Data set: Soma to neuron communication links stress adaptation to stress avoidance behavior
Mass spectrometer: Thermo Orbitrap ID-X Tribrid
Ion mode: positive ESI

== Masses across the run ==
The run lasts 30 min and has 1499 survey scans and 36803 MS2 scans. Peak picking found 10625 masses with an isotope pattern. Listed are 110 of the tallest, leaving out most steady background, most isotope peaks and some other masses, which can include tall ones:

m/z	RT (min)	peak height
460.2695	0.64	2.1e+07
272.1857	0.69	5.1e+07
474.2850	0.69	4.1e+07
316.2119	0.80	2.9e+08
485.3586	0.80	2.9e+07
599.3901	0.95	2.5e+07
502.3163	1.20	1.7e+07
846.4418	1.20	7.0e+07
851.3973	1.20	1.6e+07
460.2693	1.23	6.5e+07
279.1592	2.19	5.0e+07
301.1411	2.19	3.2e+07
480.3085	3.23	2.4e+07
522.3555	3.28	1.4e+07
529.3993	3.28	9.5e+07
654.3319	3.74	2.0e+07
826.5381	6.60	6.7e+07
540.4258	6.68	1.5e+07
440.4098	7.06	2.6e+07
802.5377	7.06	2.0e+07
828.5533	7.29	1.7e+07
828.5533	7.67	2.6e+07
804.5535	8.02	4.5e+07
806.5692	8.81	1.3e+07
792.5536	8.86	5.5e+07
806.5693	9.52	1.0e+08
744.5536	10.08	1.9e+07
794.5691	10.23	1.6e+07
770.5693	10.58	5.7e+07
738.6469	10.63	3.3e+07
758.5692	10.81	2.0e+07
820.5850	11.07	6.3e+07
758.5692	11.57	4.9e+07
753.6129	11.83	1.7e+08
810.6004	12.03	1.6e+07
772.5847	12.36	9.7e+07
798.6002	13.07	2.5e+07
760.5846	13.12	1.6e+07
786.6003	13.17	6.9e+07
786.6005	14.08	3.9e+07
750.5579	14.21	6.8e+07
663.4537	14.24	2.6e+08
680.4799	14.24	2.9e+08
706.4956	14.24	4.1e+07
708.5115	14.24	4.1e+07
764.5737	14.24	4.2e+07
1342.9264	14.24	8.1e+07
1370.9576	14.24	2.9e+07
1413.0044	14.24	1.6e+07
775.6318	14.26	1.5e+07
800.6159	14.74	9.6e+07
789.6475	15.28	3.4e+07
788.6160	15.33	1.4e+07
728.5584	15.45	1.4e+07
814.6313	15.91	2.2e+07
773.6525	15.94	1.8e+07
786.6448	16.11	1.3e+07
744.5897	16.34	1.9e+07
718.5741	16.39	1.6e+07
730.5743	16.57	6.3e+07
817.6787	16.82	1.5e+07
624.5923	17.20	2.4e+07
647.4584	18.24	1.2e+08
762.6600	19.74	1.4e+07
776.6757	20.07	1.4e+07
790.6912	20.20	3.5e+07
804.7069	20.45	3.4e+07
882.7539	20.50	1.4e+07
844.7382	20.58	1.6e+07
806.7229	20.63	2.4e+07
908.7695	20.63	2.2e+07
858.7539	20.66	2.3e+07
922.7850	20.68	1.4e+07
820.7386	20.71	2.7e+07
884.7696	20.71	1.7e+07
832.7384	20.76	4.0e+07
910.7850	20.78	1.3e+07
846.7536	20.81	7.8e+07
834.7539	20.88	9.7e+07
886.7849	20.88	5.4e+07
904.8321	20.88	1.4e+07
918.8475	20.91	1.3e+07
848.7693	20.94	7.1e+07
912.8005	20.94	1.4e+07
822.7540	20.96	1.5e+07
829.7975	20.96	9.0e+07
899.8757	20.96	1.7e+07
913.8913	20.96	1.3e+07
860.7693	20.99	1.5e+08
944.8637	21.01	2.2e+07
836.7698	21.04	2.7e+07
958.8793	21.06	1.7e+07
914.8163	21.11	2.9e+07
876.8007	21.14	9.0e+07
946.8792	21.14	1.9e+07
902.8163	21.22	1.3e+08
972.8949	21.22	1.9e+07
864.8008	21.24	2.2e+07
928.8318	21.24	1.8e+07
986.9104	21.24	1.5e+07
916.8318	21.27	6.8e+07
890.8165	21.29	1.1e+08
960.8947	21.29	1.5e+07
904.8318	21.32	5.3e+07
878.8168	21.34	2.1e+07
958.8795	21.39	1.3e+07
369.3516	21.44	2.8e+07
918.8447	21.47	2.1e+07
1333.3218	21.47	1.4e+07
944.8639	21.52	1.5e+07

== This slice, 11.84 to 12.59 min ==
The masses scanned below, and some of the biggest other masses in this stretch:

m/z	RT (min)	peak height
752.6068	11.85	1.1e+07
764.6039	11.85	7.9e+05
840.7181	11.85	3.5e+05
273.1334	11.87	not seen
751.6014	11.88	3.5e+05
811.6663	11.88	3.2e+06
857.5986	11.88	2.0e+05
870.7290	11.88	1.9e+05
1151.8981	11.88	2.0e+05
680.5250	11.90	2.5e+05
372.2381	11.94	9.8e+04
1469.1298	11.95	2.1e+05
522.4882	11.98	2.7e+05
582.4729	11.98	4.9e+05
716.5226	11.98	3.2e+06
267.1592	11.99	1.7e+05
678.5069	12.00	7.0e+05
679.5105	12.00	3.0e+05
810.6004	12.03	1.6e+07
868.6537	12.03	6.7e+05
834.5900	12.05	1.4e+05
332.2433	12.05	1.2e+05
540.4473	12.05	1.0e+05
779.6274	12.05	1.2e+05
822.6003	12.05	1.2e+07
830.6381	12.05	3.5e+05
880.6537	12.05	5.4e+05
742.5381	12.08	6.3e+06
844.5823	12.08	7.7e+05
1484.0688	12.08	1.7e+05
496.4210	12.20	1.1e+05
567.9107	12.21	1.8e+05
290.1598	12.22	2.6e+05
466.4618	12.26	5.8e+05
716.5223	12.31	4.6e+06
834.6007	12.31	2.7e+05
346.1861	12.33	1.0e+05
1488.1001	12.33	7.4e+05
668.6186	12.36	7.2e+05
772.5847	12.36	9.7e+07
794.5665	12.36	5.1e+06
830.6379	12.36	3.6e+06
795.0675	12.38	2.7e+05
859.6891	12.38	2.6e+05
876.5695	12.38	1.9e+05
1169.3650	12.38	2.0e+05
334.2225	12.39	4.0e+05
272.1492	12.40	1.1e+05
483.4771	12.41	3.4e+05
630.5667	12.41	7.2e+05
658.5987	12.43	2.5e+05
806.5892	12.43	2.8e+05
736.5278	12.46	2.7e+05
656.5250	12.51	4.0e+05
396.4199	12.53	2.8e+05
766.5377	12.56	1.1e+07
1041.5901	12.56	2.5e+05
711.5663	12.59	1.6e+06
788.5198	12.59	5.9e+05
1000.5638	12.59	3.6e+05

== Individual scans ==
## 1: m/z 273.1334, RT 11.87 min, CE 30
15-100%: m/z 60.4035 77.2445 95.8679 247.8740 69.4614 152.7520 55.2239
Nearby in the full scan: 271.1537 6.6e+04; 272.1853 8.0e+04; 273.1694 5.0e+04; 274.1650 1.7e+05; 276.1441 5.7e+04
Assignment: Tentative composition C13H21O6+. This ion alone may not settle the call. Much of the strong signal is not assigned to this ion.

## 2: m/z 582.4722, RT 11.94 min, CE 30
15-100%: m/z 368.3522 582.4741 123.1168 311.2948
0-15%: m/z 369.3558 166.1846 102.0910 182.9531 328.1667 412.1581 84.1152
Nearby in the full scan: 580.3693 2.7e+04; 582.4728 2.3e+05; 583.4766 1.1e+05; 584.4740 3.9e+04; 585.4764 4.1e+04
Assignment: Ion formula C34H64NO6+; adduct and structure open.
Peak formulas, by exact mass: 123.1168 = C9H15+ | 311.2948 = C20H39O2+ | 368.3522 = C23H46NO2+ | 582.4741 = precursor

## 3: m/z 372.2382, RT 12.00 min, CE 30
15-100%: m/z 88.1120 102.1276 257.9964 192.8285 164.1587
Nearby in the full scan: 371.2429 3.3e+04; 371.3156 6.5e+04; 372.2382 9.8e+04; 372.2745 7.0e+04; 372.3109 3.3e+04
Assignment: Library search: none. Formula: undetermined. Fragments with one fitting formula: 102.1276 C6H16N+, 88.1120 C5H14N+. The spectrum may be mixed.

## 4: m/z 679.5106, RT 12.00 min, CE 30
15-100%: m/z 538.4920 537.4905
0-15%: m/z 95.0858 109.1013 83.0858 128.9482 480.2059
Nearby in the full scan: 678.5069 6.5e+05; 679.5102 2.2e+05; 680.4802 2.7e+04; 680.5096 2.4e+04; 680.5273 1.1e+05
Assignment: Ion formula C36H73NO8P+; adduct and structure open. The selected precursor is its M+1 isotope peak.

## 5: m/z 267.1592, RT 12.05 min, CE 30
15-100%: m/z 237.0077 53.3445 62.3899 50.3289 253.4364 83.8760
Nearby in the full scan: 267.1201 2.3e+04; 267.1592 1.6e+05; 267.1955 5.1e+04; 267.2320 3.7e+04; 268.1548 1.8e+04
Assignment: Ion formula C15H23O4+; adduct and structure open. This scan alone may not settle the call. Much of the strong signal is not assigned to this ion.

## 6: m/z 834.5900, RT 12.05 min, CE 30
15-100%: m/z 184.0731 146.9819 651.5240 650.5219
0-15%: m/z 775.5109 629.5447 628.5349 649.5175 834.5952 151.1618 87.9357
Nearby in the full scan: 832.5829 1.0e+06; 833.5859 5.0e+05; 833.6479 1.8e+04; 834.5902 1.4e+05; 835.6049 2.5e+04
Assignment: Tentative composition C46H84NNaO8P+. The selected precursor is its M+2 isotope peak.

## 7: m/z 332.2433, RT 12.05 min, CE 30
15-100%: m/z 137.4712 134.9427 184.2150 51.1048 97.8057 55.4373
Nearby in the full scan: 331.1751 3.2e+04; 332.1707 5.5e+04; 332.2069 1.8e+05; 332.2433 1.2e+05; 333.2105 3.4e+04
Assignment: Tentative composition C17H34NO5+. This scan alone may not settle the call. Much of the strong signal is not assigned to this ion. The spectrum may be mixed.

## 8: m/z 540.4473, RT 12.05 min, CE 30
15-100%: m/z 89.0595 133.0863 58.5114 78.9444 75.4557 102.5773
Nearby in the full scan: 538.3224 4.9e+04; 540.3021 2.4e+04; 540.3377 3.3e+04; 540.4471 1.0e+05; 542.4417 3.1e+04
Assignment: Tentative composition C28H62NO8+.
Candidates for C28H58O8 [M+NH4]+, with the chance of each: CCCCCCCCCCCCCCOCCOCCOCCOCCOCCOCCOCCO (0.26) | none of these (0.74)

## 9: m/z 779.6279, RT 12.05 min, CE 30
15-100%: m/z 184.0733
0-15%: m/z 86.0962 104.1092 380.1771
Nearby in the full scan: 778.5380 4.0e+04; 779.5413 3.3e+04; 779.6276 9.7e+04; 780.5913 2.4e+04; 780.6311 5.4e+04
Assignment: Ion C42H88N2O8P+, likely [M+NH4]+ of C42H84NO8P; structure open. Likely class: Glycerophospholipids. This scan alone may not settle the call.
Peak formulas, by exact mass: 86.0962 = C5H12N+ | 184.0733 = C5H15NO4P+

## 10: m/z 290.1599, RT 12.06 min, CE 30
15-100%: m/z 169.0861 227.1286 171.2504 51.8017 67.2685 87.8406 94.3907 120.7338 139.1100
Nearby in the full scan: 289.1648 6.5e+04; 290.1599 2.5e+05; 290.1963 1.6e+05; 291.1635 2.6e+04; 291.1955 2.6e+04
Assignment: Ion formula C13H24NO6+; adduct and structure open. This scan alone may not settle the call. Much of the strong signal is not assigned to this ion.

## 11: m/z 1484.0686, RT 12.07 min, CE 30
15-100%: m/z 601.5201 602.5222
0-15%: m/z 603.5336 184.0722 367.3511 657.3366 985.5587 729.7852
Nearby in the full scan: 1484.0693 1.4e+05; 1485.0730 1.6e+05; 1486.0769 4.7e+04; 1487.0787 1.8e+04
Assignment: Tentative composition C82H153N2O16P2+. This ion alone may not settle the call. Much of the strong signal is not assigned to this ion.

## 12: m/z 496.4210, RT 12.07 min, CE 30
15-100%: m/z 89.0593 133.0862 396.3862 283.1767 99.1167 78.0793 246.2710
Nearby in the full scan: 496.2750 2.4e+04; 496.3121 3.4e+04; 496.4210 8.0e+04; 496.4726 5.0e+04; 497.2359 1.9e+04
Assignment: Ion C26H58NO7+, likely [M+NH4]+ of C26H54O7; structure open. This scan alone may not settle the call. The spectrum may be mixed.
Candidates for C26H54O7 [M+NH4]+, with the chance of each: 3,6,9,12,15,18-Hexaoxadotriacontan-1-ol, CCCCCCCCCCCCCCOCCOCCOCCOCCOCCOCCO (0.28) | CCCCCCCCCCCCC(C)OCCOCCOCCOCCOCCOCCO (in silico) (0.05) | none of these (0.67)
Peak formulas, by exact mass: 99.1167 = C7H15+

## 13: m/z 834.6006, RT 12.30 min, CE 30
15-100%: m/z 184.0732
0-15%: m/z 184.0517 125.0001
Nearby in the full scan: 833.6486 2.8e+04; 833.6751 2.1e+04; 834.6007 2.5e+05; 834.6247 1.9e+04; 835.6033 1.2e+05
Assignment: Ion C48H85NO8P+, likely [M+H]+ of C48H84NO8P; structure open. Likely class: Glycerophospholipids.
Peak formulas, by exact mass: 184.0732 = C5H15NO4P+

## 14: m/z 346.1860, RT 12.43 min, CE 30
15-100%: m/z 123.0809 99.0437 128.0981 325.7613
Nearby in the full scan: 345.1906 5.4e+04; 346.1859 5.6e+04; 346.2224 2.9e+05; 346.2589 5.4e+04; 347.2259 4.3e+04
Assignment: Tentative composition C16H28NO7+. The spectrum may be mixed.
Peak formulas, by exact mass: 99.0437 = C5H7O2+ | 123.0809 = C8H11O+

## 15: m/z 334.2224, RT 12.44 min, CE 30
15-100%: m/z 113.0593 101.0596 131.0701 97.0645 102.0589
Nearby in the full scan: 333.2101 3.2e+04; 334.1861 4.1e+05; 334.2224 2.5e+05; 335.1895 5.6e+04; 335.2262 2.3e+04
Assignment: Ion formula C16H32NO6+; adduct and structure open. This scan alone may not settle the call. The spectrum may be mixed.
Peak formulas, by exact mass: 97.0645 = C6H9O+ | 101.0596 = C5H9O2+ | 113.0593 = C6H9O2+ | 131.0701 = C6H11O3+

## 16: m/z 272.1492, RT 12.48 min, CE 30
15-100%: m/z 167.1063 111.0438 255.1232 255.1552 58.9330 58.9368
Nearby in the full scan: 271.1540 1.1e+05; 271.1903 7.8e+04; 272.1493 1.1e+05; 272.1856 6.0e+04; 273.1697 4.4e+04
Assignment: Tentative composition C13H22NO5+.
Peak formulas, by exact mass: 111.0438 = C6H7O2+ | 167.1063 = C10H15O2+ | 255.1232 = C13H19O5+ (loss of NH3)

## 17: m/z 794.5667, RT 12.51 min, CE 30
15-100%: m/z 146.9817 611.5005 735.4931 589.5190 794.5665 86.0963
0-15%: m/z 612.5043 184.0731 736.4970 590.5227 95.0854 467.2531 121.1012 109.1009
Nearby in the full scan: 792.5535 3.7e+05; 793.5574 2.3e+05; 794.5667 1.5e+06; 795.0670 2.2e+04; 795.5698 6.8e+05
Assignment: Tentative composition C43H82NNaO8P+. Likely class: Glycerophospholipids.
Peak formulas, by exact mass: 86.0963 = C5H12N+ | 146.9817 = C2H5NaO4P+ | 589.5190 = C38H69O4+ | 735.4931 = C40H73NaO8P+ (loss of C3H9N) | 794.5665 = precursor

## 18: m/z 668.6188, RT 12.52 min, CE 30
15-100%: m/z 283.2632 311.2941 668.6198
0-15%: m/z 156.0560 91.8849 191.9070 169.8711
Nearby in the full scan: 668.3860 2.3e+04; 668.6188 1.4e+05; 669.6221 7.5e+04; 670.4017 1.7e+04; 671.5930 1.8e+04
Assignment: Ion formula C41H82NO5+; adduct and structure open. This scan alone may not settle the call.
Peak formulas, by exact mass: 283.2632 = C18H35O2+ | 311.2941 = C20H39O2+ | 668.6198 = precursor

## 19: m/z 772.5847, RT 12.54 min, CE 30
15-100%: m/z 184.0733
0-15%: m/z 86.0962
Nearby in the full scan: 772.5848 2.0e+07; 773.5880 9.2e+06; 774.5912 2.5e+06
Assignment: Ion C43H83NO8P+, likely [M+H]+ of C43H82NO8P; structure open. Likely class: Glycerophospholipids.
Peak formulas, by exact mass: 184.0733 = C5H15NO4P+

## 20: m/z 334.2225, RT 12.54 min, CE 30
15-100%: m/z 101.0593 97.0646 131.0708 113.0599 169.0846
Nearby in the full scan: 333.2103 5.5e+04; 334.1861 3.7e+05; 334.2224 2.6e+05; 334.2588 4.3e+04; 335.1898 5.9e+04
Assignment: Ion formula C16H32NO6+; adduct and structure open.
Peak formulas, by exact mass: 97.0646 = C6H9O+ | 101.0593 = C5H9O2+ | 113.0599 = C6H9O2+ | 131.0708 = C6H11O3+

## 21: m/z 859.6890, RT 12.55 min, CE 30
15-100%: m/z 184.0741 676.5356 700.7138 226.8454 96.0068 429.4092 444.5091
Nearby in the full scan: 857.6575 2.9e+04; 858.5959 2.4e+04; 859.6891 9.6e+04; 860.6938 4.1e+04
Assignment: Tentative composition C48H96N2O8P+.

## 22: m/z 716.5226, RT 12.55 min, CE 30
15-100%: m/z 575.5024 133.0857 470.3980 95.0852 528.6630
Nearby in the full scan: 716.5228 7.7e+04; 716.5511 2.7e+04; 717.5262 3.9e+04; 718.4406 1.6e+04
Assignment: phosphatidylethanolamine; PE 34:2; C39H74NO8P; [M+H]+.
Peak formulas, by exact mass: 95.0852 = C7H11+ | 575.5024 = C37H67O4+

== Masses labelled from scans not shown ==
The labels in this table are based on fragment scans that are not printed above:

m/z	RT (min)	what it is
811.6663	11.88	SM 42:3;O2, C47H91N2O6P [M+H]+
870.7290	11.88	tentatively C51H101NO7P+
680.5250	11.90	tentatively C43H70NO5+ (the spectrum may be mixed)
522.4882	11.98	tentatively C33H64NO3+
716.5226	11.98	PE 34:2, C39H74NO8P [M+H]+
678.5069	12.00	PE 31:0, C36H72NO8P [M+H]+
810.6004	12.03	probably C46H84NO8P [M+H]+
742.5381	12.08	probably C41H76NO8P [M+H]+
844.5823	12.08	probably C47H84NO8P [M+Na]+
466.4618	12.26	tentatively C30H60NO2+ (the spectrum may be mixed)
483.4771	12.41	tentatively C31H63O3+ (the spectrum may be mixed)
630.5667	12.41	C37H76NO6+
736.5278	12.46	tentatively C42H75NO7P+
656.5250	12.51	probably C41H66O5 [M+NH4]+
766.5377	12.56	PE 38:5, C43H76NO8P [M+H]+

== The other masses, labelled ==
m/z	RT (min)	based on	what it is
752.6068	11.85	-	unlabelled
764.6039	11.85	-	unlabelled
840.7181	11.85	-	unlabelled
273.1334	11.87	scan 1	tentatively C13H21O6+ (the spectrum may be mixed) (not in the survey scan, so doubtful)
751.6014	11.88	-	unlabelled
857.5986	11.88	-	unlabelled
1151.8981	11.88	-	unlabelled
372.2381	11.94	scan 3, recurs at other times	unlabelled (perhaps background, or a peak's tail)
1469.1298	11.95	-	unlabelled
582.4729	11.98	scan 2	C34H64NO6+
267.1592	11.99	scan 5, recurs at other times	probably C15H23O4+ (the spectrum may be mixed) (perhaps background, or a peak's tail)
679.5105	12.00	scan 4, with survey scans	probably an isotope peak of 678.5069
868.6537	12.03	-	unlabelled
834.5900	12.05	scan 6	perhaps an isotope peak of C46H84NNaO8P+
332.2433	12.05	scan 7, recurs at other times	tentatively C17H34NO5+ (the spectrum may be mixed) (perhaps background, or a peak's tail)
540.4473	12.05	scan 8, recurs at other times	tentatively C28H62NO8+ (perhaps background, or a peak's tail)
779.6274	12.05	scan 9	probably C42H84NO8P [M+NH4]+
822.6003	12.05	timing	probably [M+H]+ of the molecule that gives 844.5823 (C47H84NO8P)
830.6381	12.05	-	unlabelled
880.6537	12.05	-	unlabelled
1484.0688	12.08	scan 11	tentatively C82H153N2O16P2+ (the spectrum may be mixed)
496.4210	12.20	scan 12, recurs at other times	probably C26H54O7 [M+NH4]+ (the spectrum may be mixed) (perhaps background, or a peak's tail)
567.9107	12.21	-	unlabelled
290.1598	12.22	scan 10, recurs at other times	probably C13H24NO6+ (the spectrum may be mixed) (perhaps background, or a peak's tail)
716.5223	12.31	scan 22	PE 34:2, C39H74NO8P [M+H]+
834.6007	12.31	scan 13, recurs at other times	probably C48H84NO8P [M+H]+ (perhaps background, or a peak's tail)
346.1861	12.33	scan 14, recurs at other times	tentatively C16H28NO7+ (the spectrum may be mixed) (perhaps background, or a peak's tail)
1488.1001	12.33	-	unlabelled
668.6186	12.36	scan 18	probably C41H82NO5+
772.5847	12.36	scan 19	probably C43H82NO8P [M+H]+
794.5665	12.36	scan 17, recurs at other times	tentatively C43H82NNaO8P+ (perhaps background, or a peak's tail)
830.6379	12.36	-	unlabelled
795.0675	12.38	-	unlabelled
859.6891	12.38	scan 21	tentatively C48H96N2O8P+
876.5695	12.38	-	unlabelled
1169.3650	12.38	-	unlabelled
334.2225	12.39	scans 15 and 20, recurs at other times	probably C16H32NO6+ (the spectrum may be mixed) (perhaps background, or a peak's tail)
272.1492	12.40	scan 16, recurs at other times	tentatively C13H22NO5+ (perhaps background, or a peak's tail)
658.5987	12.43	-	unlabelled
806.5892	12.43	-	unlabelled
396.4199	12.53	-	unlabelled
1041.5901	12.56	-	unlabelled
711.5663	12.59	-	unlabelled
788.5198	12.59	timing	probably [M+Na]+ of the molecule that gives 766.5377 (PE 38:5)
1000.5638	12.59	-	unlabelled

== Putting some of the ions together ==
- At 12.08 min, 2 masses probably come from one molecule, C47H84NO8P: 844.5823 [M+Na]+ and 822.6003 [M+H]+.
- At 12.56 min, 2 masses probably come from one molecule, PE 38:5 (C43H76NO8P): 766.5377 [M+H]+ and 788.5198 [M+Na]+.